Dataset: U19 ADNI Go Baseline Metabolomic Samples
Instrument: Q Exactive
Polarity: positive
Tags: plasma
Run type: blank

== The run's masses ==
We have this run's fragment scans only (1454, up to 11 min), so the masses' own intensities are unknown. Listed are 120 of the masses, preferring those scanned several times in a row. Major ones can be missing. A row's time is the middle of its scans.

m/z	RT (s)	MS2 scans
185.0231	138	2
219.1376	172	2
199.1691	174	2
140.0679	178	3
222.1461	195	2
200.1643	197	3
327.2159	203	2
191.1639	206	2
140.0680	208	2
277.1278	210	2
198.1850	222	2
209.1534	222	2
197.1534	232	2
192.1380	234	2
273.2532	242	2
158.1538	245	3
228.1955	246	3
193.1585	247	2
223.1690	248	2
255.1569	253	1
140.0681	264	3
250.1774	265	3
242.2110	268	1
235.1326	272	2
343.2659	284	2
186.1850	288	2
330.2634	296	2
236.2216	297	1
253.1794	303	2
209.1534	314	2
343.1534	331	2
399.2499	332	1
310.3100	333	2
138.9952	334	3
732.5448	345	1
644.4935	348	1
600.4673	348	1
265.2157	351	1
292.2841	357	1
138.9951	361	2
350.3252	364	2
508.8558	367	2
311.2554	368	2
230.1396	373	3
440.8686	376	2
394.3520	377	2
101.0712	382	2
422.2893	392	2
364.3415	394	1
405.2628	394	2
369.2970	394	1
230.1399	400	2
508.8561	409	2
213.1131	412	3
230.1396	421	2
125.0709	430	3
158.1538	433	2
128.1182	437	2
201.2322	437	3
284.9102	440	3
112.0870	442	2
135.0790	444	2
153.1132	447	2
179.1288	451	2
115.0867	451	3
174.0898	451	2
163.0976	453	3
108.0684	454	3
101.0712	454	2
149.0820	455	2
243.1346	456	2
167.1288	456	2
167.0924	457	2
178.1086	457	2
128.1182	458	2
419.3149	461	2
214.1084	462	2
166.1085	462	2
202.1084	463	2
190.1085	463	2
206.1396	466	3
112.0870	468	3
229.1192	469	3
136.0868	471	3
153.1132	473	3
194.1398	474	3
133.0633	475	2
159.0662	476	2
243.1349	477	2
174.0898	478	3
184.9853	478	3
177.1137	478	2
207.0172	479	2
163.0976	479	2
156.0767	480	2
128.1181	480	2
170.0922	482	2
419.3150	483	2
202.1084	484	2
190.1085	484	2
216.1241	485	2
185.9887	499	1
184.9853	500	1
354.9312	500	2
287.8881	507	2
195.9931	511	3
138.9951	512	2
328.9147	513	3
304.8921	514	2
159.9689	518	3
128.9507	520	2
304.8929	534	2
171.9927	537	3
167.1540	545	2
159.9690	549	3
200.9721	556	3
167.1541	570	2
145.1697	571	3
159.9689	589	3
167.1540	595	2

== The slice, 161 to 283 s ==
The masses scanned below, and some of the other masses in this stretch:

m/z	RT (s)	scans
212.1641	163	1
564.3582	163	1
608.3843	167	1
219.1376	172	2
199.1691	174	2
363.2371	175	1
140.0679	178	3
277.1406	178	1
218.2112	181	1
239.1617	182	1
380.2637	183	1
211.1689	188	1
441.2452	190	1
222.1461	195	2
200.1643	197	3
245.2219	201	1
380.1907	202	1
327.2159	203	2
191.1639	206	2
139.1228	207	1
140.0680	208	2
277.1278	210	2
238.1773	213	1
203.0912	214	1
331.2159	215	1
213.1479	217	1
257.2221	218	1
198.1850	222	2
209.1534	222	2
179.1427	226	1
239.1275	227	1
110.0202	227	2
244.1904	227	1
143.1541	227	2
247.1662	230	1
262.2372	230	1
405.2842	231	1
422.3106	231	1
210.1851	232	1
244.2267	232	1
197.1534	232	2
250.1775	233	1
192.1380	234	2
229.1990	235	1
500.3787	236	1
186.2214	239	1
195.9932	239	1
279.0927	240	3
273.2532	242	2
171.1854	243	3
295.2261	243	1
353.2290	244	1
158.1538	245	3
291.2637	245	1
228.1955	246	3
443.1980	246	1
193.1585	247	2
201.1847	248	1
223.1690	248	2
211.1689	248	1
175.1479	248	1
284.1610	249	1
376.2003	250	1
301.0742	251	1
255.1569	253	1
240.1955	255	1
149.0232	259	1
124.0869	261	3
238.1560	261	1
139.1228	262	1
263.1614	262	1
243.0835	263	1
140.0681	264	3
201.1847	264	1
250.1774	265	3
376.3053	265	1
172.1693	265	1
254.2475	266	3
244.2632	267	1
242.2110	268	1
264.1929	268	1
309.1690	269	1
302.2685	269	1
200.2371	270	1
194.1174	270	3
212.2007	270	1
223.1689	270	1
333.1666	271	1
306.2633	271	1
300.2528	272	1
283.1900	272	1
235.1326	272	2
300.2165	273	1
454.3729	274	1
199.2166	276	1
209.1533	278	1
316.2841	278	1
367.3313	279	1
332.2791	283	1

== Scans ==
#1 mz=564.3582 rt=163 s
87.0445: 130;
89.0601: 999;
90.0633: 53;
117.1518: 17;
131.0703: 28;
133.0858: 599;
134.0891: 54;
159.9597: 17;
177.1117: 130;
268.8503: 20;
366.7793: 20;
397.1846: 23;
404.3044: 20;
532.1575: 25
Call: Best structure, with high confidence: dodecaethylene glycol, OCCOCCOCCOCCOCCOCCOCCOCCOCCOCCOCCOCCO (C24H50O13, [M+NH4]+). Likely class: Organooxygen compounds.
Ranked candidates for C24H50O13 [M+NH4]+: dodecaethylene glycol, OCCOCCOCCOCCOCCOCCOCCOCCOCCOCCOCCOCCO 96%; other 4%
Peak assignments: 87.0445 C4H7O2+; 89.0601 C4H9O2+; 133.0858 C6H13O3+; 177.1117 C8H17O4+

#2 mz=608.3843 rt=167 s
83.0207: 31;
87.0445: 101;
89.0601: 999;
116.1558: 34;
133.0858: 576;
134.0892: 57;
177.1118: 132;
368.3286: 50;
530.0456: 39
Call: Best structure, with high confidence: HO-PEG13-OH, OCCOCCOCCOCCOCCOCCOCCOCCOCCOCCOCCOCCOCCO (C26H54O14, [M+NH4]+). Likely class: Organooxygen compounds.
Ranked candidates for C26H54O14 [M+NH4]+: HO-PEG13-OH, OCCOCCOCCOCCOCCOCCOCCOCCOCCOCCOCCOCCOCCO 97%; other 3%
Peak assignments: 87.0445 C4H7O2+; 89.0601 C4H9O2+; 133.0858 C6H13O3+; 177.1118 C8H17O4+

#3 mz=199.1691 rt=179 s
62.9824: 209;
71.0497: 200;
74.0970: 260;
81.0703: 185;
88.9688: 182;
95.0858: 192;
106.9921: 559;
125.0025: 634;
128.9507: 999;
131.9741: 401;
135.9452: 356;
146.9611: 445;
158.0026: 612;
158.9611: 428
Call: Likely formula C12H22O2 ([M+H]+, ion C12H23O2+). Much of the strong signal is not assigned to this ion.

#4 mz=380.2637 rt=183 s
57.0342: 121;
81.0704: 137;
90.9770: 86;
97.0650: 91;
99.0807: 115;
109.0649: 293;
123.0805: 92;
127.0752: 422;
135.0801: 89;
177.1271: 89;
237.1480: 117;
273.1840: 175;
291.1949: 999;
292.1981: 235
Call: Likely formula C18H34O7 ([M+NH4]+, ion C18H38NO7+).
Peak assignments: 57.0342 C3H5O+; 81.0704 C6H9+; 97.0650 C6H9O+; 99.0807 C6H11O+; 109.0649 C7H9O+; 123.0805 C8H11O+; 127.0752 C7H11O2+; 135.0801 C9H11O+; 177.1271 C12H17O+; 291.1949 C18H27O3+

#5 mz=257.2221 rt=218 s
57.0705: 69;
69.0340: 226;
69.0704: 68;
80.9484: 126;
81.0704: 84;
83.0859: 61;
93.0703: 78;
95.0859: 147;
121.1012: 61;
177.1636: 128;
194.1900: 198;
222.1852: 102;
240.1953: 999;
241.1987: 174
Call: Ion formula C14H29N2O2+; adduct and structure open.
Ranked candidates: tetradecanediamide, NC(=O)CCCCCCCCCCCCC(N)=O as [M+H]+ 23%; 13-cyanotridecanoic acid, N#CCCCCCCCCCCCCC(=O)O as [M+NH4]+ 5%; other 72%
Peak assignments: 57.0705 C4H9+; 69.0340 C4H5O+; 69.0704 C5H9+; 81.0704 C6H9+; 83.0859 C6H11+; 93.0703 C7H9+; 95.0859 C7H11+; 121.1012 C9H13+; 177.1636 C13H21+; 194.1900 C13H24N+ (CH5NO2 lost); 222.1852 C14H24NO+ (H2O + NH3 lost); 240.1953 C14H26NO2+ (NH3 lost)

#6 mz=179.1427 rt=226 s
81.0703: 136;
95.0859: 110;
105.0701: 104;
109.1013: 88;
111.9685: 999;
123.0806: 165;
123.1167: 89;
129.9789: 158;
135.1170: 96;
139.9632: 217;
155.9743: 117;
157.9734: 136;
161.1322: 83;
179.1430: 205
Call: Ion formula C12H19O+; adduct and structure open. Much of the strong signal is not assigned to this ion.

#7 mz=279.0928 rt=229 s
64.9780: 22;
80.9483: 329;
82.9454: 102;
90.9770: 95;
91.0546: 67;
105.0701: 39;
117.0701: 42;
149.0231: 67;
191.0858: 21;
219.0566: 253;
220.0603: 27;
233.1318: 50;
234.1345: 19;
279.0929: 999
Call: Tentative composition C18H16OP+.

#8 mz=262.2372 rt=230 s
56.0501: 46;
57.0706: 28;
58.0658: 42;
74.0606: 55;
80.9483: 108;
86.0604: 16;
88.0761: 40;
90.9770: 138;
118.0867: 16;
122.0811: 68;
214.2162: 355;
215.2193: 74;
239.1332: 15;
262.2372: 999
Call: Ion formula C14H32NO3+; adduct and structure open. Likely class: Organonitrogen compounds.
Ranked candidates for C14H32NO3 [M]+: CCCCCCCCCC[N+](O)(CCO)CCO (in silico) 15%; other 85%
Peak assignments: 56.0501 C3H6N+; 57.0706 C4H9+; 58.0658 C3H8N+; 74.0606 C3H8NO+; 86.0604 C4H8NO+; 88.0761 C4H10NO+; 118.0867 C5H12NO2+; 122.0811 C4H12NO3+; 214.2162 C13H28NO+ (CH4O2 lost); 262.2372 C14H32NO3+ precursor

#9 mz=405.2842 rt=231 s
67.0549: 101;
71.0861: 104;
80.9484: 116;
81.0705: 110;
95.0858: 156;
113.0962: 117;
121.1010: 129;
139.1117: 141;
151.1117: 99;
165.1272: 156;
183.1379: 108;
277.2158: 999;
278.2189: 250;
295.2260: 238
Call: Tentatively the lipid MG 18:1;O3 (C21H40O7, [M+H]+).
Peak assignments: 67.0549 C5H7+; 71.0861 C5H11+; 81.0705 C6H9+; 95.0858 C7H11+; 113.0962 C7H13O+; 121.1010 C9H13+; 139.1117 C9H15O+; 151.1117 C10H15O+; 165.1272 C11H17O+; 183.1379 C11H19O2+; 277.2158 C18H29O2+

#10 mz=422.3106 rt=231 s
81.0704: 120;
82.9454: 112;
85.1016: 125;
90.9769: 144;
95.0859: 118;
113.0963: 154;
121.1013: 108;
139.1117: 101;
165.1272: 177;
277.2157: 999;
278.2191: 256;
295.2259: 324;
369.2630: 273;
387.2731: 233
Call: Appears at about the same time as scan 9, and together they fit one molecule, C21H40O7, as [M+H]+ there and [M+NH4]+ here. Tentatively the lipid MG 18:1;O3 (C21H40O7, [M+NH4]+).
Peak assignments: 81.0704 C6H9+; 85.1016 C6H13+; 95.0859 C7H11+; 113.0963 C7H13O+; 121.1013 C9H13+; 139.1117 C9H15O+; 165.1272 C11H17O+; 277.2157 C18H29O2+; 369.2630 C21H37O5+ (2 H2O + NH3 lost)

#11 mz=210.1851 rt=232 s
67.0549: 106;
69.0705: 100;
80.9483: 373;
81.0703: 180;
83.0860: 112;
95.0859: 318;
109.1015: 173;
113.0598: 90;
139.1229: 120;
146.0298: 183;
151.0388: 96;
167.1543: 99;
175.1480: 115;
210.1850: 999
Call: Tentative composition C13H24NO+.
Peak assignments: 67.0549 C5H7+; 69.0705 C5H9+; 81.0703 C6H9+; 83.0860 C6H11+; 95.0859 C7H11+; 109.1015 C8H13+; 175.1480 C13H19+ (H2O + NH3 lost); 210.1850 C13H24NO+ precursor

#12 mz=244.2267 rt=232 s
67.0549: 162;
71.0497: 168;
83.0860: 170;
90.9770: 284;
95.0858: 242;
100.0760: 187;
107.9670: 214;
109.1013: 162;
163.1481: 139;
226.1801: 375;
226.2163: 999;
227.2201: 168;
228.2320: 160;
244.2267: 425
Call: Likely formula C14H29NO2 ([M+H]+, ion C14H30NO2+).
Peak assignments: 67.0549 C5H7+; 71.0497 C4H7O+; 83.0860 C6H11+; 95.0858 C7H11+; 100.0760 C5H10NO+; 109.1013 C8H13+; 163.1481 C12H19+; 226.2163 C14H28NO+ (H2O lost); 244.2267 C14H30NO2+ precursor

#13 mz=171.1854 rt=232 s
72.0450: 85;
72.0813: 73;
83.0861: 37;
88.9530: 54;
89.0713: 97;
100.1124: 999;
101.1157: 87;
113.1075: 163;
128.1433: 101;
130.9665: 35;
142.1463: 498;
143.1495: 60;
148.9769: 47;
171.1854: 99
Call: Likely formula C10H22N2 ([M+H]+, ion C10H23N2+).
Ranked candidates for C10H22N2 [M+H]+: N,N,N',N'-tetraethylethene-1,2-diamine, CCN(C=CN(CC)CC)CC 17%; other 83%
Peak assignments: 72.0813 C4H10N+ (C6H13N lost); 100.1124 C6H14N+ (C4H9N lost); 113.1075 C6H13N2+ (C4H10 lost); 128.1433 C8H18N+ (C2H5N lost); 171.1854 C10H23N2+ precursor

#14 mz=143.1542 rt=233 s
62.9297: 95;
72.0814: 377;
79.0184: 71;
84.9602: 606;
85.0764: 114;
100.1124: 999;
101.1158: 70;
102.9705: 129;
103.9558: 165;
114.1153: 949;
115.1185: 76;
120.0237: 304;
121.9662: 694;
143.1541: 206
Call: Likely formula C8H18N2 ([M+H]+, ion C8H19N2+).
Peak assignments: 72.0814 C4H10N+ (C4H9N lost); 85.0764 C4H9N2+ (C4H10 lost); 100.1124 C6H14N+ (C2H5N lost); 143.1541 C8H19N2+ precursor

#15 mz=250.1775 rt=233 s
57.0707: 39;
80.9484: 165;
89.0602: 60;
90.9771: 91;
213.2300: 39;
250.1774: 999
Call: Ion formula C13H25NNaO2+; adduct and structure open. Another ion of the same compound would help confirm this.

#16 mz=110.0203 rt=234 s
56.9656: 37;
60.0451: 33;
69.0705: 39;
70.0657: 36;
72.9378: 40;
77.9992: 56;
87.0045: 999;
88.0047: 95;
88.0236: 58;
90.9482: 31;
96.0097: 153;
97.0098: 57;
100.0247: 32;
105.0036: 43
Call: Likely inorganic or metal-containing ion. This scan alone may not settle the call.

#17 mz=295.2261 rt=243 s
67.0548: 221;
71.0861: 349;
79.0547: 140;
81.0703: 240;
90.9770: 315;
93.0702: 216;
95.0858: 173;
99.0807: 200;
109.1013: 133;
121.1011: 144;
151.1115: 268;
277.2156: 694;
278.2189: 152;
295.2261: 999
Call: Ion formula C18H31O3+; adduct and structure open.
Peak assignments: 67.0548 C5H7+; 71.0861 C5H11+; 79.0547 C6H7+; 81.0703 C6H9+; 93.0702 C7H9+; 95.0858 C7H11+; 99.0807 C6H11O+; 109.1013 C8H13+; 121.1011 C9H13+; 151.1115 C10H15O+; 277.2156 C18H29O2+ (H2O lost); 295.2261 C18H31O3+ precursor

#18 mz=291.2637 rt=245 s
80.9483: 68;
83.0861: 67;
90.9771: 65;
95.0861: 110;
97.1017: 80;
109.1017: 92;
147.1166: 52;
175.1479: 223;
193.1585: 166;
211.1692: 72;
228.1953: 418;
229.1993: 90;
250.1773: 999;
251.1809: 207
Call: Formula: undetermined. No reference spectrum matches.

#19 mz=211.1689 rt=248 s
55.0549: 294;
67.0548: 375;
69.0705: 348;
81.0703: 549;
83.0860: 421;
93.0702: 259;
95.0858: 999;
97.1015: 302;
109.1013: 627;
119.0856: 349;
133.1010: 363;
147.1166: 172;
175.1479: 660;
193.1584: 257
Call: Ion formula C13H23O2+; adduct and structure open.
Peak assignments: 55.0549 C4H7+; 67.0548 C5H7+; 69.0705 C5H9+; 81.0703 C6H9+; 83.0860 C6H11+; 93.0702 C7H9+; 95.0858 C7H11+; 97.1015 C7H13+; 109.1013 C8H13+; 133.1010 C10H13+; 147.1166 C11H15+; 175.1479 C13H19+ (2 H2O lost); 193.1584 C13H21O+ (H2O lost)

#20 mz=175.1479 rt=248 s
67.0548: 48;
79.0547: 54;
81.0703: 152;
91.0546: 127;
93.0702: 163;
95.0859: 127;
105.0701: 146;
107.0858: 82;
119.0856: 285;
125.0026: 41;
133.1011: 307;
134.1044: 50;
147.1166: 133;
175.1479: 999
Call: Ion formula C13H19+; adduct and structure open. Possibly formed in the source.
Peak assignments: 67.0548 C5H7+; 79.0547 C6H7+ (C7H12 lost); 81.0703 C6H9+ (C7H10 lost); 91.0546 C7H7+ (C6H12 lost); 93.0702 C7H9+ (C6H10 lost); 95.0859 C7H11+ (C6H8 lost); 105.0701 C8H9+ (C5H10 lost); 107.0858 C8H11+ (C5H8 lost); 119.0856 C9H11+ (C4H8 lost); 133.1011 C10H13+ (C3H6 lost); 147.1166 C11H15+ (C2H4 lost); 175.1479 C13H19+ precursor

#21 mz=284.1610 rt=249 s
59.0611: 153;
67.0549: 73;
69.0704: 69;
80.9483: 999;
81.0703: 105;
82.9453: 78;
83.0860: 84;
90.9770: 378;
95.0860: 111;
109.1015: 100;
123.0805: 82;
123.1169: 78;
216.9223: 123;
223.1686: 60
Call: Low-mass fragments fit 123.1169 C9H15+, 123.0805 C8H11O+, 109.1015 C8H13+, 95.0860 C7H11+, 83.0860 C6H11+, 81.0703 C6H9+, 69.0704 C5H9+. Formula: undetermined. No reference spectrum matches.

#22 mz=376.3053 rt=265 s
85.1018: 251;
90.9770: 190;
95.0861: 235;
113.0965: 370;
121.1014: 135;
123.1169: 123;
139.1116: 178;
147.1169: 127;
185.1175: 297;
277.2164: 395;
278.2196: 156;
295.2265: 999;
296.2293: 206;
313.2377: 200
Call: Ion formula C20H42NO5+; adduct and structure open.
Peak assignments: 85.1018 C6H13+; 95.0861 C7H11+; 113.0965 C7H13O+; 121.1014 C9H13+; 123.1169 C9H15+; 139.1116 C9H15O+; 147.1169 C11H15+; 185.1175 C10H17O3+; 277.2164 C18H29O2+; 295.2265 C18H31O3+; 313.2377 C18H33O4+

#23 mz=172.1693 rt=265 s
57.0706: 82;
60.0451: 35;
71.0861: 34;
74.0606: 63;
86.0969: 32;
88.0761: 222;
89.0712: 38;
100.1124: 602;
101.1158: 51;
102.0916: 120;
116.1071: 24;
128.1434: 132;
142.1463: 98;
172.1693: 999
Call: Likely formula C10H21NO ([M+H]+, ion C10H22NO+).
Ranked candidates for C10H21NO [M+H]+: N,N-Dimethyloctanamide, CCCCCCCC(=O)N(C)C 8%; N-pentylpentanamide, CCCCCNC(=O)CCCC 5%; Decanamide, CCCCCCCCCC(N)=O 5%; other 82%
Peak assignments: 57.0706 C4H9+; 60.0451 C2H6NO+; 71.0861 C5H11+; 74.0606 C3H8NO+ (C7H14 lost); 86.0969 C5H12N+ (C5H10O lost); 88.0761 C4H10NO+ (C6H12 lost); 100.1124 C6H14N+ (C4H8O lost); 102.0916 C5H12NO+ (C5H10 lost); 128.1434 C8H18N+ (C2H4O lost); 172.1693 C10H22NO+ precursor

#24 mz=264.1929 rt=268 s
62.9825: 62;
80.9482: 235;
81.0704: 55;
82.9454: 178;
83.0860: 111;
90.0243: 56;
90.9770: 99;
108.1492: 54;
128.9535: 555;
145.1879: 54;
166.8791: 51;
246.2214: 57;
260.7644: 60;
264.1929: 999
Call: Ion formula C14H27NNaO2+; adduct and structure open. Another ion of the same compound would help confirm this.

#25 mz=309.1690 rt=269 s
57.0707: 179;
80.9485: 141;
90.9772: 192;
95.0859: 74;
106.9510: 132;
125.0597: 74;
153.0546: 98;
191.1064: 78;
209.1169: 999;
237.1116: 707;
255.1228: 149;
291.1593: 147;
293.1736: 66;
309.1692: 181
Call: Precursor loses H2O to 291.1593. Low-mass fragments fit 153.0546 C8H9O3+, 125.0597 C7H9O2+, 95.0859 C7H11+. Formula: undetermined. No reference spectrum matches.

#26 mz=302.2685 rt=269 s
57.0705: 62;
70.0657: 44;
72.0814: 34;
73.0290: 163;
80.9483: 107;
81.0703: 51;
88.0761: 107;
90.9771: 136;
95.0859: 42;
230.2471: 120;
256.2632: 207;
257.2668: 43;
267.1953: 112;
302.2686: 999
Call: Ion formula C17H36NO3+; adduct and structure open.
Peak assignments: 57.0705 C4H9+; 70.0657 C4H8N+; 72.0814 C4H10N+; 73.0290 C3H5O2+; 81.0703 C6H9+; 88.0761 C4H10NO+; 95.0859 C7H11+; 256.2632 C16H34NO+ (CH2O2 lost); 302.2686 C17H36NO3+ precursor

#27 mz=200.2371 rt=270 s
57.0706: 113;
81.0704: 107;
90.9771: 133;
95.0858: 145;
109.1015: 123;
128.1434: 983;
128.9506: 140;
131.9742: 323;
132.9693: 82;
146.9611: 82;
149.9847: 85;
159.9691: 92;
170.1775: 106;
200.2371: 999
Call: Tentative composition C13H30N+.
Peak assignments: 57.0706 C4H9+; 128.1434 C8H18N+ (C5H12 lost); 200.2371 C13H30N+ precursor

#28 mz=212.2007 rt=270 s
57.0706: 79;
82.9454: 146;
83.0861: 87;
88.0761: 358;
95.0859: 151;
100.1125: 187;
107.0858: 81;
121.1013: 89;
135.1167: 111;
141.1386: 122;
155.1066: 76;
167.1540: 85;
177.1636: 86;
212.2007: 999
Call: Likely formula C13H25NO ([M+H]+, ion C13H26NO+).
Ranked candidates for C13H25NO [M+H]+: N-Ethyl-4-menthane-3-carboxamide, CCNC(=O)C1CC(C)CCC1C(C)C 22%; other 78%
Peak assignments: 57.0706 C4H9+; 83.0861 C6H11+; 88.0761 C4H10NO+; 95.0859 C7H11+; 100.1125 C6H14N+; 107.0858 C8H11+; 135.1167 C10H15+; 177.1636 C13H21+ (H2O + NH3 lost); 212.2007 C13H26NO+ precursor

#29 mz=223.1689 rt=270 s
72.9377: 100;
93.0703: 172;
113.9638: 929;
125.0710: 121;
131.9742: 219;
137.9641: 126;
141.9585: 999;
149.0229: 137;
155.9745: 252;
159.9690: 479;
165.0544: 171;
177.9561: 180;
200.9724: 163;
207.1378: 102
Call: Likely formula C14H22O2 ([M+H]+, ion C14H23O2+). Much of the strong signal is not assigned to this ion.

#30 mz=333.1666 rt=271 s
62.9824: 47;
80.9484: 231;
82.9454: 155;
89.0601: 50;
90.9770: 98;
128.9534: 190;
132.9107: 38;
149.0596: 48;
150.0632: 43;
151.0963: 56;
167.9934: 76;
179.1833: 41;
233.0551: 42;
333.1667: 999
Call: Tentative composition C17H26NaO5+. Another ion of the same compound would help confirm this.

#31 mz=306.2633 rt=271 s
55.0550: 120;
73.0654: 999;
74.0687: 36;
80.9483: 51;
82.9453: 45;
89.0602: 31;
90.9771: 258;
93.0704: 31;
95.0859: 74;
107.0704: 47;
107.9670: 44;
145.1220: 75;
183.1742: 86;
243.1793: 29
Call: Tentative composition C16H36NO4+.
Peak assignments: 55.0550 C4H7+; 73.0654 C4H9O+; 95.0859 C7H11+; 107.0704 C4H11O3+; 145.1220 C8H17O2+

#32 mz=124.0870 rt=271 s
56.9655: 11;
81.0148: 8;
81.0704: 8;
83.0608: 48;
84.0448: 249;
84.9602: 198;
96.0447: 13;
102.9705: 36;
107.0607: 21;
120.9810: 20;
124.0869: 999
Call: Tentative composition C6H10N3+. This spectrum alone may not be enough to confirm it.

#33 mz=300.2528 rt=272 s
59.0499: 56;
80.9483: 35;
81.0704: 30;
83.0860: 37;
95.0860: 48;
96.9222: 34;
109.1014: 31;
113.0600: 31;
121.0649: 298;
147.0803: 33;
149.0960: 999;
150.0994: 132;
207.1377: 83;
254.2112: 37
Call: Likely formula C17H30O3 ([M+NH4]+, ion C17H34NO3+).
Peak assignments: 59.0499 C3H7O+; 95.0860 C7H11+; 121.0649 C8H9O+; 149.0960 C10H13O+

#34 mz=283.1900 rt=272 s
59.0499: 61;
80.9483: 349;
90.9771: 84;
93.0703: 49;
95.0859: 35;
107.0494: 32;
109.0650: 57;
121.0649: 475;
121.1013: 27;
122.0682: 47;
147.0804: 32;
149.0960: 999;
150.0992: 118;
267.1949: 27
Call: Likely formula C16H26O4 ([M+H]+, ion C16H27O4+). This scan alone may not settle the call.
Peak assignments: 59.0499 C3H7O+; 93.0703 C7H9+; 109.0650 C7H9O+; 121.0649 C8H9O+; 149.0960 C10H13O+

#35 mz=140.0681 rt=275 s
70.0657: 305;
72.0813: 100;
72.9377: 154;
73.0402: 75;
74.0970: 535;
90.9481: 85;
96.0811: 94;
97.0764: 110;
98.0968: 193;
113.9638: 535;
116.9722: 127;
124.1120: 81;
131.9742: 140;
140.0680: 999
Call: Low-mass fragments fit 73.0402 C2H5N2O+, 72.0813 C4H10N+, 70.0657 C4H8N+. Commonly read as 70.0657 (proline immonium), though other structures fit. Formula: undetermined. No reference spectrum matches.

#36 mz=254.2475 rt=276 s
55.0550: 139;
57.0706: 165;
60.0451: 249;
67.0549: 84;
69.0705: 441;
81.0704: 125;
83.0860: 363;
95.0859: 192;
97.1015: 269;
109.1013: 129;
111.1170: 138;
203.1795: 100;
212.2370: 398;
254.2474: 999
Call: Likely formula C16H31NO ([M+H]+, ion C16H32NO+).
Peak assignments: 55.0550 C4H7+; 57.0706 C4H9+; 60.0451 C2H6NO+; 67.0549 C5H7+; 69.0705 C5H9+; 81.0704 C6H9+; 83.0860 C6H11+; 95.0859 C7H11+; 97.1015 C7H13+; 109.1013 C8H13+; 111.1170 C8H15+; 212.2370 C14H30N+ (C2H2O lost); 254.2474 C16H32NO+ precursor

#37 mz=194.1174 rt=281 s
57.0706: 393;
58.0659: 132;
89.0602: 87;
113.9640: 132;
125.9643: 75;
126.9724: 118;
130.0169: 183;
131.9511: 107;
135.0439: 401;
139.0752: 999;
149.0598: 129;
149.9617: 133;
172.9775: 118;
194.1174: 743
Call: Likely formula C11H15NO2 ([M+H]+, ion C11H16NO2+).
Peak assignments: 57.0706 C4H9+; 58.0659 C3H8N+; 135.0439 C8H7O2+ (C3H9N lost); 139.0752 C8H11O2+ (C3H5N lost); 149.0598 C9H9O2+ (C2H7N lost); 194.1174 C11H16NO2+ precursor

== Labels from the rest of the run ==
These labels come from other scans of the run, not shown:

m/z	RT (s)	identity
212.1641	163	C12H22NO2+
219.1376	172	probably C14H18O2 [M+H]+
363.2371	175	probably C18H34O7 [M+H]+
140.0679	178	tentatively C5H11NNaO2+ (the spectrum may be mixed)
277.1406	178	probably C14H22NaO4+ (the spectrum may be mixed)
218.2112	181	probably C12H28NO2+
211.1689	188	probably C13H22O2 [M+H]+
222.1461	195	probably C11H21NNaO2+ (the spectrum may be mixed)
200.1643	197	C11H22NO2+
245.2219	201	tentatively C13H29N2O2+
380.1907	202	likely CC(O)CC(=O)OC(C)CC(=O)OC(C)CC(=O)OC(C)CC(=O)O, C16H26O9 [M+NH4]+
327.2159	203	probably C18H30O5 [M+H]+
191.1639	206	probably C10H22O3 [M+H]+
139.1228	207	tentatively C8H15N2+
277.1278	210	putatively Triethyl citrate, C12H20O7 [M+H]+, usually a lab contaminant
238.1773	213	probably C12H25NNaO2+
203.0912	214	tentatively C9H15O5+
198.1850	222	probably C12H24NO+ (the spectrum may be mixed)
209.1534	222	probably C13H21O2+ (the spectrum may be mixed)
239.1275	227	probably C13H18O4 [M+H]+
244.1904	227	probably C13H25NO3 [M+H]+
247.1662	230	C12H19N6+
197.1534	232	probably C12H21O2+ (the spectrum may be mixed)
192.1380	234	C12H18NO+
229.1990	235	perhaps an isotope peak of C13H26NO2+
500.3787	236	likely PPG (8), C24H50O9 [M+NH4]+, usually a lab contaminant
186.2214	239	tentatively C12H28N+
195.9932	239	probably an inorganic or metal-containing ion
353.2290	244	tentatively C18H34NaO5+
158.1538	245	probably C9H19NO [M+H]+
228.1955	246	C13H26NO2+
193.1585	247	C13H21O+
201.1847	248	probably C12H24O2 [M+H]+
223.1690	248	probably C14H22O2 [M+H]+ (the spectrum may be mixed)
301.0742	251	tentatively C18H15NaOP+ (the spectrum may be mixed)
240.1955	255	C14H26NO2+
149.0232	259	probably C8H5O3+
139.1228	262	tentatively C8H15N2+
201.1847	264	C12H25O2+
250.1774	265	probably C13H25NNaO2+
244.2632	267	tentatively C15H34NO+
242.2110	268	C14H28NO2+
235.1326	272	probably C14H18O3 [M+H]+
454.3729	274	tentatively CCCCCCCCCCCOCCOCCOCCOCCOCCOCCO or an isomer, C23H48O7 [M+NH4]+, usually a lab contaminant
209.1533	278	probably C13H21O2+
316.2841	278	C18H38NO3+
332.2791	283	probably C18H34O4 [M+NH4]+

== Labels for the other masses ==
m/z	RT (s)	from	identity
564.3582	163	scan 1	dodecaethylene glycol, C24H50O13 [M+NH4]+, usually a lab contaminant
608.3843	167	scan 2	HO-PEG13-OH, C26H54O14 [M+NH4]+, usually a lab contaminant
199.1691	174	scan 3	probably C12H22O2 [M+H]+ (the spectrum may be mixed)
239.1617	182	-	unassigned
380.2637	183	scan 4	probably C18H34O7 [M+NH4]+
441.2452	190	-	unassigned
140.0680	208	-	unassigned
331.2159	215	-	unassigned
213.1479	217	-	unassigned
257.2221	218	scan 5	C14H29N2O2+
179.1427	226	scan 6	probably C12H19O+ (the spectrum may be mixed)
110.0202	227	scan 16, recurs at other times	probably an inorganic or metal-containing ion (perhaps background, or a peak's tail)
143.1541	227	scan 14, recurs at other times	probably C8H18N2 [M+H]+ (perhaps background, or a peak's tail)
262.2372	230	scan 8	C14H32NO3+
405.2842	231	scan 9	tentatively MG 18:1;O3, C21H40O7 [M+H]+
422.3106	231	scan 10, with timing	probably [M+NH4]+ of the molecule that gives 405.2842 (tentatively MG 18:1;O3)
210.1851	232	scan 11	tentatively C13H24NO+
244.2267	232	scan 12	probably C14H29NO2 [M+H]+
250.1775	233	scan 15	probably C13H25NNaO2+
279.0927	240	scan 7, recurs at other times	tentatively C18H16OP+ (perhaps background, or a peak's tail)
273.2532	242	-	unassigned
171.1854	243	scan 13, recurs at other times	probably C10H22N2 [M+H]+ (perhaps background, or a peak's tail)
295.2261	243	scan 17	C18H31O3+
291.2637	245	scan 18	unassigned
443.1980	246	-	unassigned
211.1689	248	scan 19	C13H23O2+
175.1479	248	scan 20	C13H19+
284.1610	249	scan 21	unassigned
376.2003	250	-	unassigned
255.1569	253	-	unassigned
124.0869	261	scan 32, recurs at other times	tentatively C6H10N3+ (perhaps background, or a peak's tail)
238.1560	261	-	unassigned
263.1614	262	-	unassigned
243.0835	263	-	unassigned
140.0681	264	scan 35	unassigned
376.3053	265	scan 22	C20H42NO5+
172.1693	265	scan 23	probably C10H21NO [M+H]+
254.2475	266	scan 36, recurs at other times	probably C16H31NO [M+H]+ (perhaps background, or a peak's tail)
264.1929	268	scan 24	probably C14H27NNaO2+
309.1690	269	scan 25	unassigned
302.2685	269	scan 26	C17H36NO3+
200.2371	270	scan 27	tentatively C13H30N+
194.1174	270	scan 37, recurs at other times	probably C11H15NO2 [M+H]+ (perhaps background, or a peak's tail)
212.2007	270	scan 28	probably C13H25NO [M+H]+
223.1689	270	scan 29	probably C14H22O2 [M+H]+ (the spectrum may be mixed)
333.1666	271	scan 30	tentatively C17H26NaO5+
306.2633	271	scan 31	tentatively C16H36NO4+
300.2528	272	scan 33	probably C17H30O3 [M+NH4]+
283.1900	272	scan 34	probably C16H26O4 [M+H]+
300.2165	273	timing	probably [M+NH4]+ of the molecule that gives 283.1900 (C16H26O4)
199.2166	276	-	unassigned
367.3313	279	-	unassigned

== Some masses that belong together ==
- At 231 s, 2 masses probably come from one molecule, tentatively MG 18:1;O3 (C21H40O7): 405.2842 [M+H]+ and 422.3106 [M+NH4]+.
- At 272 s, 2 masses probably come from one molecule, C16H26O4: 283.1900 [M+H]+ and 300.2165 [M+NH4]+.